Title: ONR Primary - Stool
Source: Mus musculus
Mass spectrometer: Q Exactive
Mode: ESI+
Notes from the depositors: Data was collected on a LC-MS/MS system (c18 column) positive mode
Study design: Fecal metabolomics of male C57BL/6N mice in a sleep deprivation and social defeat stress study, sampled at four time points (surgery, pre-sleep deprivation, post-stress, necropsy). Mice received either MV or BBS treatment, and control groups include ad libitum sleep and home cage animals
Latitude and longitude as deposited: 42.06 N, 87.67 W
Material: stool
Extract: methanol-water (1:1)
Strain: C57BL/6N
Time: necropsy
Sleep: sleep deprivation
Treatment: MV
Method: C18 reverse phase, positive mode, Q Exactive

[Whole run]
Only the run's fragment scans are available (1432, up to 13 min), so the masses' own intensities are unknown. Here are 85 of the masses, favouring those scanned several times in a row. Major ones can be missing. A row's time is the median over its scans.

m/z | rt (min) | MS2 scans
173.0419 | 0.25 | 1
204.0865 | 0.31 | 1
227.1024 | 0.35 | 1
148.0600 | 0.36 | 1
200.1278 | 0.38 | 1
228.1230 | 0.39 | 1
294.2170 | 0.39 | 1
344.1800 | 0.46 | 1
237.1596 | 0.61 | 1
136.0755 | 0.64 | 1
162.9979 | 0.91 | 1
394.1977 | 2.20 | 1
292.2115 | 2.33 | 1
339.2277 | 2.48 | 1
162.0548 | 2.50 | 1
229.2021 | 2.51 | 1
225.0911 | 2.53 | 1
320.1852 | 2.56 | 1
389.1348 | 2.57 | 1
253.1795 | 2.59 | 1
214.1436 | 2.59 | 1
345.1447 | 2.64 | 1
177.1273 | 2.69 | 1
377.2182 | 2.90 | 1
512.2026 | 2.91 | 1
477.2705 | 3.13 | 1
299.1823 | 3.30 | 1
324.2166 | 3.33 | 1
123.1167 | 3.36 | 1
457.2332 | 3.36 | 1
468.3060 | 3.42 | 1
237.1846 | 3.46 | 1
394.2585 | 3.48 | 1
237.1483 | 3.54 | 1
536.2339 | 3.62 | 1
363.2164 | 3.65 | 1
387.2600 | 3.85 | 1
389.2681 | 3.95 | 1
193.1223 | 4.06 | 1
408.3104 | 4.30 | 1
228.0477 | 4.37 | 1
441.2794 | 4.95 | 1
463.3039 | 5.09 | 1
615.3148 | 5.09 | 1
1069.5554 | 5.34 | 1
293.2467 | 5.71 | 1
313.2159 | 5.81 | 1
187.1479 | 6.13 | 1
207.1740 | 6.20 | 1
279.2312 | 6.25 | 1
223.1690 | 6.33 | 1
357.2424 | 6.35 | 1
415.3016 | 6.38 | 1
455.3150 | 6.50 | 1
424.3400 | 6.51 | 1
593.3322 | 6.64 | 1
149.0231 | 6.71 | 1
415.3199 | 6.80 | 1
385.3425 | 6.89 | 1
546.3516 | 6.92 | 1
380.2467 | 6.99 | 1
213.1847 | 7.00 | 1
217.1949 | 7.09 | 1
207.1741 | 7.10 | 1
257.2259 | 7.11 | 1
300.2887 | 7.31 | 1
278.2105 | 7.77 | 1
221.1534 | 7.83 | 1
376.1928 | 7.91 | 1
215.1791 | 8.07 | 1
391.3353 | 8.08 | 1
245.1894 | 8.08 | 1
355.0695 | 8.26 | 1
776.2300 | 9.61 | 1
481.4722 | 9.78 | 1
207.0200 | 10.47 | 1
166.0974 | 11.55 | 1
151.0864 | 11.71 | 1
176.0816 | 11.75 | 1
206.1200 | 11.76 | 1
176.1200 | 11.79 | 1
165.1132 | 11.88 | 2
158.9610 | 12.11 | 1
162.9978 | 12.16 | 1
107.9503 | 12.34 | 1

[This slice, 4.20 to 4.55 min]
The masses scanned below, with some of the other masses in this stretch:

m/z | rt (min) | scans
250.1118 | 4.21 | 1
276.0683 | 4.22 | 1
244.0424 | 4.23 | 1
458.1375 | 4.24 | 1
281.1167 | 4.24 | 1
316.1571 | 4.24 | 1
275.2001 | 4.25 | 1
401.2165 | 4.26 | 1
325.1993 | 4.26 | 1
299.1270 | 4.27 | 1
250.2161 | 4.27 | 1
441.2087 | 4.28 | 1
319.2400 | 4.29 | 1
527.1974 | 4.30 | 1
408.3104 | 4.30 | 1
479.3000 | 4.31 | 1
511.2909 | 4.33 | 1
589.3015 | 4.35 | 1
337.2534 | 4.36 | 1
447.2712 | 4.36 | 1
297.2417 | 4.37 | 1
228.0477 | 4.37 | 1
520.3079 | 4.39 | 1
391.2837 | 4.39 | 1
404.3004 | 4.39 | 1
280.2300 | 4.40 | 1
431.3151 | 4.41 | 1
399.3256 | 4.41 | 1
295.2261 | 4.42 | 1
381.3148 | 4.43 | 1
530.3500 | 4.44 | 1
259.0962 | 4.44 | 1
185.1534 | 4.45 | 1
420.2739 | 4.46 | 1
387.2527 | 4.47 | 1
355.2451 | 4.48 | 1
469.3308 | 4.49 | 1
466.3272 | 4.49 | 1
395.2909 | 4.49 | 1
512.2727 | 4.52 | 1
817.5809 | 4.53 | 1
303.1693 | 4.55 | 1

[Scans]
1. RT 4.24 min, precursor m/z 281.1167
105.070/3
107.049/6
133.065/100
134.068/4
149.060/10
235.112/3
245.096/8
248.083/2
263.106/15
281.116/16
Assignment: The ion is C18H17O3+. Estimated probability 0.98. Class: Furanoid lignans.
Fragment ions: 281.116 = precursor; 263.106 = C18H15O2+ (loss of H2O); 245.096 = C18H13O+ (loss of 2 H2O); 149.060 = C9H9O2+ (loss of C9H8O); 133.065 = C9H9O+ (loss of C9H8O2); 107.049 = C7H7O+ (loss of C11H10O2)

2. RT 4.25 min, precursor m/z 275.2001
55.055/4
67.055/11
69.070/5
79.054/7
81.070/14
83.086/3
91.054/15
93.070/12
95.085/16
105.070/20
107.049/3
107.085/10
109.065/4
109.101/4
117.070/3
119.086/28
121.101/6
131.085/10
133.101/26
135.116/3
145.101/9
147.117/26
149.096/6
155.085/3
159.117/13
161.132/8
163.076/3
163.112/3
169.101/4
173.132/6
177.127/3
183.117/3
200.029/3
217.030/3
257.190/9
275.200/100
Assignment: The ion is C18H27O2+. Estimated probability 1.00. Class: Fatty Acyls.
Fragment ions: 275.200 = precursor; 257.190 = C18H25O+ (loss of H2O); 177.127 = C12H17O+ (loss of C6H10O); 173.132 = C13H17+ (loss of C5H10O2); 163.112 = C11H15O+ (loss of C7H12O); 163.076 = C10H11O2+ (loss of C8H16); 161.132 = C12H17+ (loss of C6H10O2); 159.117 = C12H15+ (loss of C6H12O2); 149.096 = C10H13O+ (loss of C8H14O); 147.117 = C11H15+ (loss of C7H12O2); 145.101 = C11H13+ (loss of C7H14O2); 135.116 = C10H15+ (loss of C8H12O2); 133.101 = C10H13+ (loss of C8H14O2); 131.085 = C10H11+ (loss of C8H16O2); 121.101 = C9H13+ (loss of C9H14O2); 119.086 = C9H11+ (loss of C9H16O2); 117.070 = C9H9+ (loss of C9H18O2); 109.101 = C8H13+ (loss of C10H14O2); 109.065 = C7H9O+ (loss of C11H18O); 107.085 = C8H11+ (loss of C10H16O2); 107.049 = C7H7O+ (loss of C11H20O); 105.070 = C8H9+ (loss of C10H18O2); 95.085 = C7H11+ (loss of C11H16O2); 93.070 = C7H9+ (loss of C11H18O2); 91.054 = C7H7+ (loss of C11H20O2); 83.086 = C6H11+ (loss of C12H16O2); 81.070 = C6H9+ (loss of C12H18O2); 79.054 = C6H7+ (loss of C12H20O2); 69.070 = C5H9+; 67.055 = C5H7+; 55.055 = C4H7+

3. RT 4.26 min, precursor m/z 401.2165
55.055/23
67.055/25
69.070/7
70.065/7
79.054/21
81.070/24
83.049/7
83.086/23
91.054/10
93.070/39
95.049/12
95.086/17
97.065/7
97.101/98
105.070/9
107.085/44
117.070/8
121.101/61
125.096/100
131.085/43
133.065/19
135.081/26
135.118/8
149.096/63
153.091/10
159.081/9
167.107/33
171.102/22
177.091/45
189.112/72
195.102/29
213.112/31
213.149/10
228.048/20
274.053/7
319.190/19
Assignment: C20H33O8+; most likely C20H32O8 as [M+H]+. No structure assigned. Estimated probability 0.92.
Fragment ions: 319.190 = C19H27O4+; 213.149 = C12H21O3+ (loss of C8H12O5); 213.112 = C11H17O4+ (loss of C9H16O4); 195.102 = C11H15O3+; 189.112 = C9H17O4+; 177.091 = C11H13O2+; 171.102 = C9H15O3+; 167.107 = C10H15O2+; 159.081 = C11H11O+; 153.091 = C9H13O2+; 149.096 = C10H13O+; 135.118 = C10H15+; 135.081 = C9H11O+; 133.065 = C9H9O+; 131.085 = C10H11+; 125.096 = C8H13O+; 121.101 = C9H13+; 117.070 = C9H9+; 107.085 = C8H11+; 105.070 = C8H9+; 97.101 = C7H13+; 97.065 = C6H9O+; 95.086 = C7H11+; 95.049 = C6H7O+; 93.070 = C7H9+; 91.054 = C7H7+; 83.086 = C6H11+; 83.049 = C5H7O+; 81.070 = C6H9+; 79.054 = C6H7+; 69.070 = C5H9+; 67.055 = C5H7+; 55.055 = C4H7+

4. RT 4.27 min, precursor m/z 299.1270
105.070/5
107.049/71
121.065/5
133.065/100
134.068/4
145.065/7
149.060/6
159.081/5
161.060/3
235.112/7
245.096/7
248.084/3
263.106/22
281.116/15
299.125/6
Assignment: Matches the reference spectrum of Enterolactone. Formula C18H18O4, ion [M+H]+, structure c1ccc(CC2C(=O)OCC2Cc2cccc(O)c2)cc1O. Compound class: Furanoid lignans.
Fragment ions: 299.125 = precursor; 281.116 = C18H17O3+ (loss of H2O); 263.106 = C18H15O2+ (loss of 2 H2O); 245.096 = C18H13O+ (loss of 3 H2O); 235.112 = C17H15O+ (loss of CH2O2 + H2O); 161.060 = C10H9O2+ (loss of C8H10O2); 159.081 = C11H11O+ (loss of C7H8O3); 149.060 = C9H9O2+ (loss of C9H10O2); 145.065 = C10H9O+ (loss of C8H10O3); 133.065 = C9H9O+ (loss of C9H10O3); 121.065 = C8H9O+ (loss of C10H10O3); 107.049 = C7H7O+ (loss of C11H12O3); 105.070 = C8H9+ (loss of C10H10O4)

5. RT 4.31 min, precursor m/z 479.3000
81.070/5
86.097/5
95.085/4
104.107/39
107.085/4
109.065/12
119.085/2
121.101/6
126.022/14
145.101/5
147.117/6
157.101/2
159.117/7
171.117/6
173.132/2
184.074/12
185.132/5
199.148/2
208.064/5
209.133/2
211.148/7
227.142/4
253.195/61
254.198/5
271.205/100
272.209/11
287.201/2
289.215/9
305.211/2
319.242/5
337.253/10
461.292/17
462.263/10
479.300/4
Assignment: C27H43O7+; most likely C27H42O7 as [M+H]+. No structure assigned. Estimated probability 0.93. Class: Steroids and steroid derivatives.
Fragment ions: 479.300 = precursor; 337.253 = C24H33O+; 319.242 = C24H31+; 289.215 = C19H29O2+ (loss of C8H14O5); 271.205 = C19H27O+; 253.195 = C19H25+; 227.142 = C16H19O+; 211.148 = C16H19+; 185.132 = C14H17+; 171.117 = C13H15+; 159.117 = C12H15+; 147.117 = C11H15+; 145.101 = C11H13+; 121.101 = C9H13+; 109.065 = C7H9O+; 107.085 = C8H11+; 81.070 = C6H9+

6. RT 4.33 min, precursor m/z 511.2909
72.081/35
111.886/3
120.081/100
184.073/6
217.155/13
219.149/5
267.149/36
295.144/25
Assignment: C28H39N4O5+; most likely C28H38N4O5 as [M+H]+. No structure assigned. Estimated probability 0.99. Class: Polypeptides.
Structure candidates for C28H38N4O5 [M+H]+, most likely first: CC(C)C(NC(=O)C(NC(=O)C(Cc1ccccc1)NC(=O)C(N)Cc1ccccc1)C(C)C)C(=O)O (in silico): 20%; Bilaid A, CC(C)C(NC(=O)C(N)Cc1ccccc1)C(=O)NC(C(=O)NC(Cc1ccccc1)C(=O)O)C(C)C: 4%; other: 76%
Fragment ions: 295.144 = C18H19N2O2+; 267.149 = C17H19N2O+; 219.149 = C13H19N2O+; 217.155 = C10H21N2O3+; 120.081 = C8H10N+; 72.081 = C4H10N+

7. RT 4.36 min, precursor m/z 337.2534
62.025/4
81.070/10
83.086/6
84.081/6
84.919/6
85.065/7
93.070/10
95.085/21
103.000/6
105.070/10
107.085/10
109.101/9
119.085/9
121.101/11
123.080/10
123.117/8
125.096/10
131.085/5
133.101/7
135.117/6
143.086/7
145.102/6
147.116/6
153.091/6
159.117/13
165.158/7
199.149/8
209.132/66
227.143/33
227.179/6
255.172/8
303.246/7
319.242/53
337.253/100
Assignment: The ion is C24H33O+. Estimated probability 0.92.
Fragment ions: 337.253 = precursor; 319.242 = C24H31+ (loss of H2O); 227.179 = C17H23+ (loss of C7H10O); 227.143 = C16H19O+ (loss of C8H14); 209.132 = C16H17+ (loss of C8H16O); 199.149 = C15H19+ (loss of C9H14O); 159.117 = C12H15+ (loss of C12H18O); 147.116 = C11H15+ (loss of C13H18O); 145.102 = C11H13+ (loss of C13H20O); 135.117 = C10H15+; 133.101 = C10H13+; 131.085 = C10H11+; 125.096 = C8H13O+; 123.117 = C9H15+; 123.080 = C8H11O+; 121.101 = C9H13+; 119.085 = C9H11+; 109.101 = C8H13+; 107.085 = C8H11+; 105.070 = C8H9+; 95.085 = C7H11+; 93.070 = C7H9+; 85.065 = C5H9O+; 83.086 = C6H11+; 81.070 = C6H9+

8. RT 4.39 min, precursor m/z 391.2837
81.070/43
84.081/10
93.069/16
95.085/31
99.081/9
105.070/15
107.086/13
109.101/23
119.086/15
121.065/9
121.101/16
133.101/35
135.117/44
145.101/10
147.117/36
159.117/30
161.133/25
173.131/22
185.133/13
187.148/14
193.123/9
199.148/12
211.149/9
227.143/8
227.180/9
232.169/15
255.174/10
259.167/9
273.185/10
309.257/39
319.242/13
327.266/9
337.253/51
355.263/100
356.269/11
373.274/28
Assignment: The ion is C24H39O4+. Estimated probability 1.00. Class: Steroids and steroid derivatives.
Fragment ions: 373.274 = C24H37O3+ (loss of H2O); 356.269 = C24H36O2+•; 355.263 = C24H35O2+ (loss of 2 H2O); 337.253 = C24H33O+ (loss of 3 H2O); 319.242 = C24H31+; 309.257 = C23H33+; 273.185 = C18H25O2+ (loss of C6H14O2); 227.180 = C17H23+ (loss of C7H16O4); 211.149 = C16H19+; 199.148 = C15H19+ (loss of C9H20O4); 193.123 = C12H17O2+ (loss of C12H22O2); 187.148 = C14H19+; 185.133 = C14H17+; 161.133 = C12H17+; 159.117 = C12H15+; 147.117 = C11H15+; 145.101 = C11H13+; 135.117 = C10H15+; 133.101 = C10H13+; 121.101 = C9H13+; 121.065 = C8H9O+; 119.086 = C9H11+; 109.101 = C8H13+; 107.086 = C8H11+; 105.070 = C8H9+; 99.081 = C6H11O+; 95.085 = C7H11+; 93.069 = C7H9+; 81.070 = C6H9+

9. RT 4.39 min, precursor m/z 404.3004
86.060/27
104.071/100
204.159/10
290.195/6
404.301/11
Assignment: Tentative composition C21H42NO6+. This ion alone may not settle the call. Estimated probability 0.57.
Fragment ions: 404.301 = precursor; 290.195 = C14H28NO5+ (loss of C7H14O); 204.159 = C10H22NO3+

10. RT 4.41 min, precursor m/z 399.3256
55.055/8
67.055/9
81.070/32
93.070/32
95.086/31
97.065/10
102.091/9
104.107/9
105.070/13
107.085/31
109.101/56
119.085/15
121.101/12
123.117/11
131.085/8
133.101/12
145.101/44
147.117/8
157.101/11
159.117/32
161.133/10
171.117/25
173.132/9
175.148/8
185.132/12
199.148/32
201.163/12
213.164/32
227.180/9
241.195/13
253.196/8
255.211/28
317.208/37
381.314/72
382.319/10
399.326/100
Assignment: The ion is C27H43O2+. Estimated probability 1.00. Class: Steroids and steroid derivatives.
Fragment ions: 399.326 = precursor; 381.314 = C27H41O+ (loss of H2O); 255.211 = C19H27+ (loss of C8H16O2); 253.196 = C19H25+ (loss of C8H18O2); 241.195 = C18H25+ (loss of C9H18O2); 227.180 = C17H23+ (loss of C10H20O2); 213.164 = C16H21+ (loss of C11H22O2); 201.163 = C15H21+ (loss of C12H22O2); 199.148 = C15H19+; 185.132 = C14H17+; 175.148 = C13H19+; 173.132 = C13H17+; 171.117 = C13H15+; 161.133 = C12H17+; 159.117 = C12H15+; 157.101 = C12H13+; 147.117 = C11H15+; 145.101 = C11H13+; 133.101 = C10H13+; 131.085 = C10H11+; 123.117 = C9H15+; 121.101 = C9H13+; 119.085 = C9H11+; 109.101 = C8H13+; 107.085 = C8H11+; 105.070 = C8H9+; 97.065 = C6H9O+; 95.086 = C7H11+; 93.070 = C7H9+; 81.070 = C6H9+; 67.055 = C5H7+; 55.055 = C4H7+

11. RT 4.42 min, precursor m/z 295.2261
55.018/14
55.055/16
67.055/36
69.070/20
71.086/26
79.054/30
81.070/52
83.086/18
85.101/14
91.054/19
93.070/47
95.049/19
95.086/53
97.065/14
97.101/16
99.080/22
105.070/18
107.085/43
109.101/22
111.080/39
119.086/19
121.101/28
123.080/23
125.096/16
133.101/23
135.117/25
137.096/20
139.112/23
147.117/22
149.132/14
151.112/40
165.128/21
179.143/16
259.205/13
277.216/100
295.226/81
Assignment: The ion is C18H31O3+. Estimated probability 1.00.
Fragment ions: 295.226 = precursor; 277.216 = C18H29O2+ (loss of H2O); 259.205 = C18H27O+ (loss of 2 H2O); 179.143 = C12H19O+ (loss of C6H12O2); 165.128 = C11H17O+ (loss of C7H14O2); 151.112 = C10H15O+ (loss of C8H16O2); 149.132 = C11H17+ (loss of C7H14O3); 147.117 = C11H15+ (loss of C7H16O3); 139.112 = C9H15O+ (loss of C9H16O2); 137.096 = C9H13O+ (loss of C9H18O2); 135.117 = C10H15+ (loss of C8H16O3); 133.101 = C10H13+ (loss of C8H18O3); 125.096 = C8H13O+ (loss of C10H18O2); 123.080 = C8H11O+ (loss of C10H20O2); 121.101 = C9H13+ (loss of C9H18O3); 119.086 = C9H11+ (loss of C9H20O3); 111.080 = C7H11O+ (loss of C11H20O2); 109.101 = C8H13+ (loss of C10H18O3); 107.085 = C8H11+ (loss of C10H20O3); 105.070 = C8H9+ (loss of C10H22O3); 99.080 = C6H11O+ (loss of C12H20O2); 97.101 = C7H13+ (loss of C11H18O3); 97.065 = C6H9O+ (loss of C12H22O2); 95.086 = C7H11+; 95.049 = C6H7O+; 93.070 = C7H9+; 91.054 = C7H7+; 85.101 = C6H13+; 83.086 = C6H11+; 81.070 = C6H9+; 79.054 = C6H7+; 71.086 = C5H11+; 69.070 = C5H9+; 67.055 = C5H7+; 55.055 = C4H7+; 55.018 = C3H3O+

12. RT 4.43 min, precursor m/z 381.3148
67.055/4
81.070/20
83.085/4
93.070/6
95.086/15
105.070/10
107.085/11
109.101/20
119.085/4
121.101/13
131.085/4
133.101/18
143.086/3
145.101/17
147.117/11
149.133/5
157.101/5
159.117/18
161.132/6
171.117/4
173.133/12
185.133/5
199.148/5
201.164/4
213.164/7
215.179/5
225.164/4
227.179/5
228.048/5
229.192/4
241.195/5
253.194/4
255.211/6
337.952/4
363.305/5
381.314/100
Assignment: The ion is C27H41O+. Estimated probability 1.00. Class: Steroids and steroid derivatives.
Fragment ions: 381.314 = precursor; 363.305 = C27H39+ (loss of H2O); 255.211 = C19H27+ (loss of C8H14O); 253.194 = C19H25+ (loss of C8H16O); 241.195 = C18H25+ (loss of C9H16O); 227.179 = C17H23+ (loss of C10H18O); 225.164 = C17H21+ (loss of C10H20O); 215.179 = C16H23+ (loss of C11H18O); 213.164 = C16H21+ (loss of C11H20O); 201.164 = C15H21+ (loss of C12H20O); 199.148 = C15H19+ (loss of C12H22O); 185.133 = C14H17+ (loss of C13H24O); 173.133 = C13H17+; 171.117 = C13H15+; 161.132 = C12H17+; 159.117 = C12H15+; 157.101 = C12H13+; 149.133 = C11H17+; 147.117 = C11H15+; 145.101 = C11H13+; 143.086 = C11H11+; 133.101 = C10H13+; 131.085 = C10H11+; 121.101 = C9H13+; 119.085 = C9H11+; 109.101 = C8H13+; 107.085 = C8H11+; 105.070 = C8H9+; 95.086 = C7H11+; 93.070 = C7H9+; 83.085 = C6H11+; 81.070 = C6H9+; 67.055 = C5H7+

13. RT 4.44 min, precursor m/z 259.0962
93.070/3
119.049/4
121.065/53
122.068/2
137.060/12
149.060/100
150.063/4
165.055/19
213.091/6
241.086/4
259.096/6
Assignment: Best structure, with high confidence: O-Desmethylangolensin, CC(C(=O)c1ccc(O)cc1O)c1ccc(O)cc1 (C15H14O4, [M+H]+). Estimated probability 0.97. Class: Stilbenes.
Structure candidates for C15H14O4 [M+H]+, most likely first: O-Desmethylangolensin, CC(C(=O)c1ccc(O)cc1O)c1ccc(O)cc1: 97%; other: 3%
Fragment ions: 259.096 = precursor; 213.091 = C14H13O2+ (loss of CH2O2); 165.055 = C9H9O3+ (loss of C6H6O); 149.060 = C9H9O2+ (loss of C6H6O2); 137.060 = C8H9O2+ (loss of C7H6O2); 121.065 = C8H9O+ (loss of C7H6O3); 119.049 = C8H7O+ (loss of C7H8O3)

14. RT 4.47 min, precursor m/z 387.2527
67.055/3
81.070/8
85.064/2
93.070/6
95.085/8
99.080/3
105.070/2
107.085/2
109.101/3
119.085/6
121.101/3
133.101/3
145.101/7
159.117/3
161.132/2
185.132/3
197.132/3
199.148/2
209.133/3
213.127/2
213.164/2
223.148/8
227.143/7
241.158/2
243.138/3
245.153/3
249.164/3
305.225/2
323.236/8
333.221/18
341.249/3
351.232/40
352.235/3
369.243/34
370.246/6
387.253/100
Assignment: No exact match. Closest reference: 3alpha,6beta,7beta,12alpha-Tetrahydroxy-5beta-cholan-24-oic Acid, CC(CCC(=O)O)C1CCC2C3C(O)C(O)C4CC(O)CCC4(C)C3CC(O)C12C ([M+H-2H2O]+ 389.2686), shifted by -2.0157 (-H2). Ion formula C24H35O4+. The scaffold is a hypothesis.
Fragment ions: 387.253 = precursor; 369.243 = C24H33O3+ (loss of H2O); 351.232 = C24H31O2+ (loss of 2 H2O); 333.221 = C24H29O+ (loss of 3 H2O); 323.236 = C23H31O+ (loss of CH2O2 + H2O); 305.225 = C23H29+; 245.153 = C16H21O2+ (loss of C8H14O2); 243.138 = C16H19O2+ (loss of C8H16O2); 241.158 = C17H21O+ (loss of C7H14O3); 227.143 = C16H19O+ (loss of C8H16O3); 223.148 = C17H19+ (loss of C7H16O4); 213.164 = C16H21+ (loss of C8H14O4); 213.127 = C15H17O+ (loss of C9H18O3); 209.133 = C16H17+ (loss of C8H18O4); 199.148 = C15H19+ (loss of C9H16O4); 197.132 = C15H17+ (loss of C9H18O4); 185.132 = C14H17+; 159.117 = C12H15+; 145.101 = C11H13+; 133.101 = C10H13+; 119.085 = C9H11+; 107.085 = C8H11+; 105.070 = C8H9+; 95.085 = C7H11+; 93.070 = C7H9+

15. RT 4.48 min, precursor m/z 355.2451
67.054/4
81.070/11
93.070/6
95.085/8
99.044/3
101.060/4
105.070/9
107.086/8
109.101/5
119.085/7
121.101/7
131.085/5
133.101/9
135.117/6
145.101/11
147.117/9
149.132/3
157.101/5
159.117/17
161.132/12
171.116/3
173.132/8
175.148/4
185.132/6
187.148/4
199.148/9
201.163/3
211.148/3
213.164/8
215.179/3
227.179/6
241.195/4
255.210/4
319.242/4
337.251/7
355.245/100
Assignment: Level 4: C18H36O5 | [M+Na]+.
Fragment ions: 355.245 = precursor; 227.179 = C17H23+; 215.179 = C16H23+; 213.164 = C16H21+; 201.163 = C15H21+; 199.148 = C15H19+; 187.148 = C14H19+; 185.132 = C14H17+; 175.148 = C13H19+; 173.132 = C13H17+; 171.116 = C13H15+; 161.132 = C12H17+; 159.117 = C12H15+; 157.101 = C12H13+; 149.132 = C11H17+; 147.117 = C11H15+; 145.101 = C11H13+; 135.117 = C10H15+; 133.101 = C10H13+; 131.085 = C10H11+; 121.101 = C9H13+; 119.085 = C9H11+; 109.101 = C8H13+; 107.086 = C8H11+; 105.070 = C8H9+; 101.060 = C5H9O2+; 99.044 = C5H7O2+; 95.085 = C7H11+; 93.070 = C7H9+; 81.070 = C6H9+; 67.054 = C5H7+

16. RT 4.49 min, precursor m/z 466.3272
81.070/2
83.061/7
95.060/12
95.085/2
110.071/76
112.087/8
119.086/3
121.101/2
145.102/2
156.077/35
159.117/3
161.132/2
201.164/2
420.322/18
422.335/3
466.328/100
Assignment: The ion is C25H44N3O5+. Estimated probability 0.99.
Fragment ions: 466.328 = precursor; 420.322 = C24H42N3O3+ (loss of CH2O2); 156.077 = C6H10N3O2+; 119.086 = C9H11+; 112.087 = C5H10N3+; 110.071 = C5H8N3+; 95.060 = C5H7N2+; 83.061 = C4H7N2+

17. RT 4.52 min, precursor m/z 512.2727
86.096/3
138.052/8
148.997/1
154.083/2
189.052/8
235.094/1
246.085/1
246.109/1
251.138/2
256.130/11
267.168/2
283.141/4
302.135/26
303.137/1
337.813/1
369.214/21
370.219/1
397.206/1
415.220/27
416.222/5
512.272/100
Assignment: C26H39N3NaO6+; most likely C26H39N3O6 as [M+Na]+. No structure assigned. Estimated probability 0.97. Class: Carboxylic acids and derivatives.
Fragment ions: 512.272 = precursor; 415.220 = C21H32N2NaO5+ (loss of C5H7NO); 369.214 = C20H30N2NaO3+ (loss of C6H9NO3); 283.141 = C15H20N2NaO2+; 267.168 = C12H24N2NaO3+; 256.130 = C14H19NNaO2+; 251.138 = C13H19N2O3+; 246.085 = C10H13N3NaO3+; 189.052 = C9H10NaO3+; 138.052 = C5H9NNaO2+; 86.096 = C5H12N+

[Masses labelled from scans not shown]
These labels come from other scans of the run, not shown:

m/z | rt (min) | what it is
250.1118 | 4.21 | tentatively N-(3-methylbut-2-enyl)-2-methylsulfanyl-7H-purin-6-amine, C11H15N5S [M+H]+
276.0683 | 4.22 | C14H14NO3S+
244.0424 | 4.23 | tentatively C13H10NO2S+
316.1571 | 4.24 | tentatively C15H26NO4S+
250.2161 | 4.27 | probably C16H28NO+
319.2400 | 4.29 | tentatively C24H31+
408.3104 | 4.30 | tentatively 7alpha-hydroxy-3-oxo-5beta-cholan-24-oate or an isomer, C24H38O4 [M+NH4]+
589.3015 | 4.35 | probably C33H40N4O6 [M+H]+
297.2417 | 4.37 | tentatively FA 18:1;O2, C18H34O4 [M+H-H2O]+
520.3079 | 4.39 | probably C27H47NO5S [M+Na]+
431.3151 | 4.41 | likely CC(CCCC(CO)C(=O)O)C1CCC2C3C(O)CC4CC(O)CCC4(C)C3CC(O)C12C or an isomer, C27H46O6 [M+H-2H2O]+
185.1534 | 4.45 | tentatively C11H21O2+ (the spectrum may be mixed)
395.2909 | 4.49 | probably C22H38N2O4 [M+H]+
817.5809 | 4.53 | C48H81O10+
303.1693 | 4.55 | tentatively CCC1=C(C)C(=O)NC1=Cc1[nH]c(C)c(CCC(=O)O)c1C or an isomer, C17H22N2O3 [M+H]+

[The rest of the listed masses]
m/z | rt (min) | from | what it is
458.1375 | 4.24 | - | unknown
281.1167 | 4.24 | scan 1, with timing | probably [M+H-H2O]+ of the molecule that gives 299.1270 (putatively Enterolactone)
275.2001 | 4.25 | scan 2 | C18H27O2+
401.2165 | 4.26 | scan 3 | probably C20H32O8 [M+H]+
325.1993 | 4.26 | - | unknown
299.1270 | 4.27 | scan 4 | putatively Enterolactone, C18H18O4 [M+H]+
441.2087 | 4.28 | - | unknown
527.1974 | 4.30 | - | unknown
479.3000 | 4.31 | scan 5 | probably C27H42O7 [M+H]+
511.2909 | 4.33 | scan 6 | probably C28H38N4O5 [M+H]+
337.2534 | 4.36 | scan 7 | C24H33O+
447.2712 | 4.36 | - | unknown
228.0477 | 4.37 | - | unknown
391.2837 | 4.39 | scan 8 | C24H39O4+
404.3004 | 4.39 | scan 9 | tentatively C21H42NO6+
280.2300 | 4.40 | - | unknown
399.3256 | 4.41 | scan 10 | C27H43O2+
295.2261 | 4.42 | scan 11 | C18H31O3+
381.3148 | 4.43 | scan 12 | C27H41O+
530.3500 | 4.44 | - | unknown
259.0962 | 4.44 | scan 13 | O-Desmethylangolensin, C15H14O4 [M+H]+
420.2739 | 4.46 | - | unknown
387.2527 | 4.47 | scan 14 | C24H35O4+
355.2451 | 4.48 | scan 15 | probably C18H36O5 [M+Na]+
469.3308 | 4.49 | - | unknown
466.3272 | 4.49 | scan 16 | C25H44N3O5+
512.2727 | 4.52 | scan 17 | probably C26H39N3O6 [M+Na]+

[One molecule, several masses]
- At 4.27 min, 2 masses probably come from one molecule, putatively Enterolactone (C18H18O4): 299.1270 [M+H]+ and 281.1167 [M+H-H2O]+.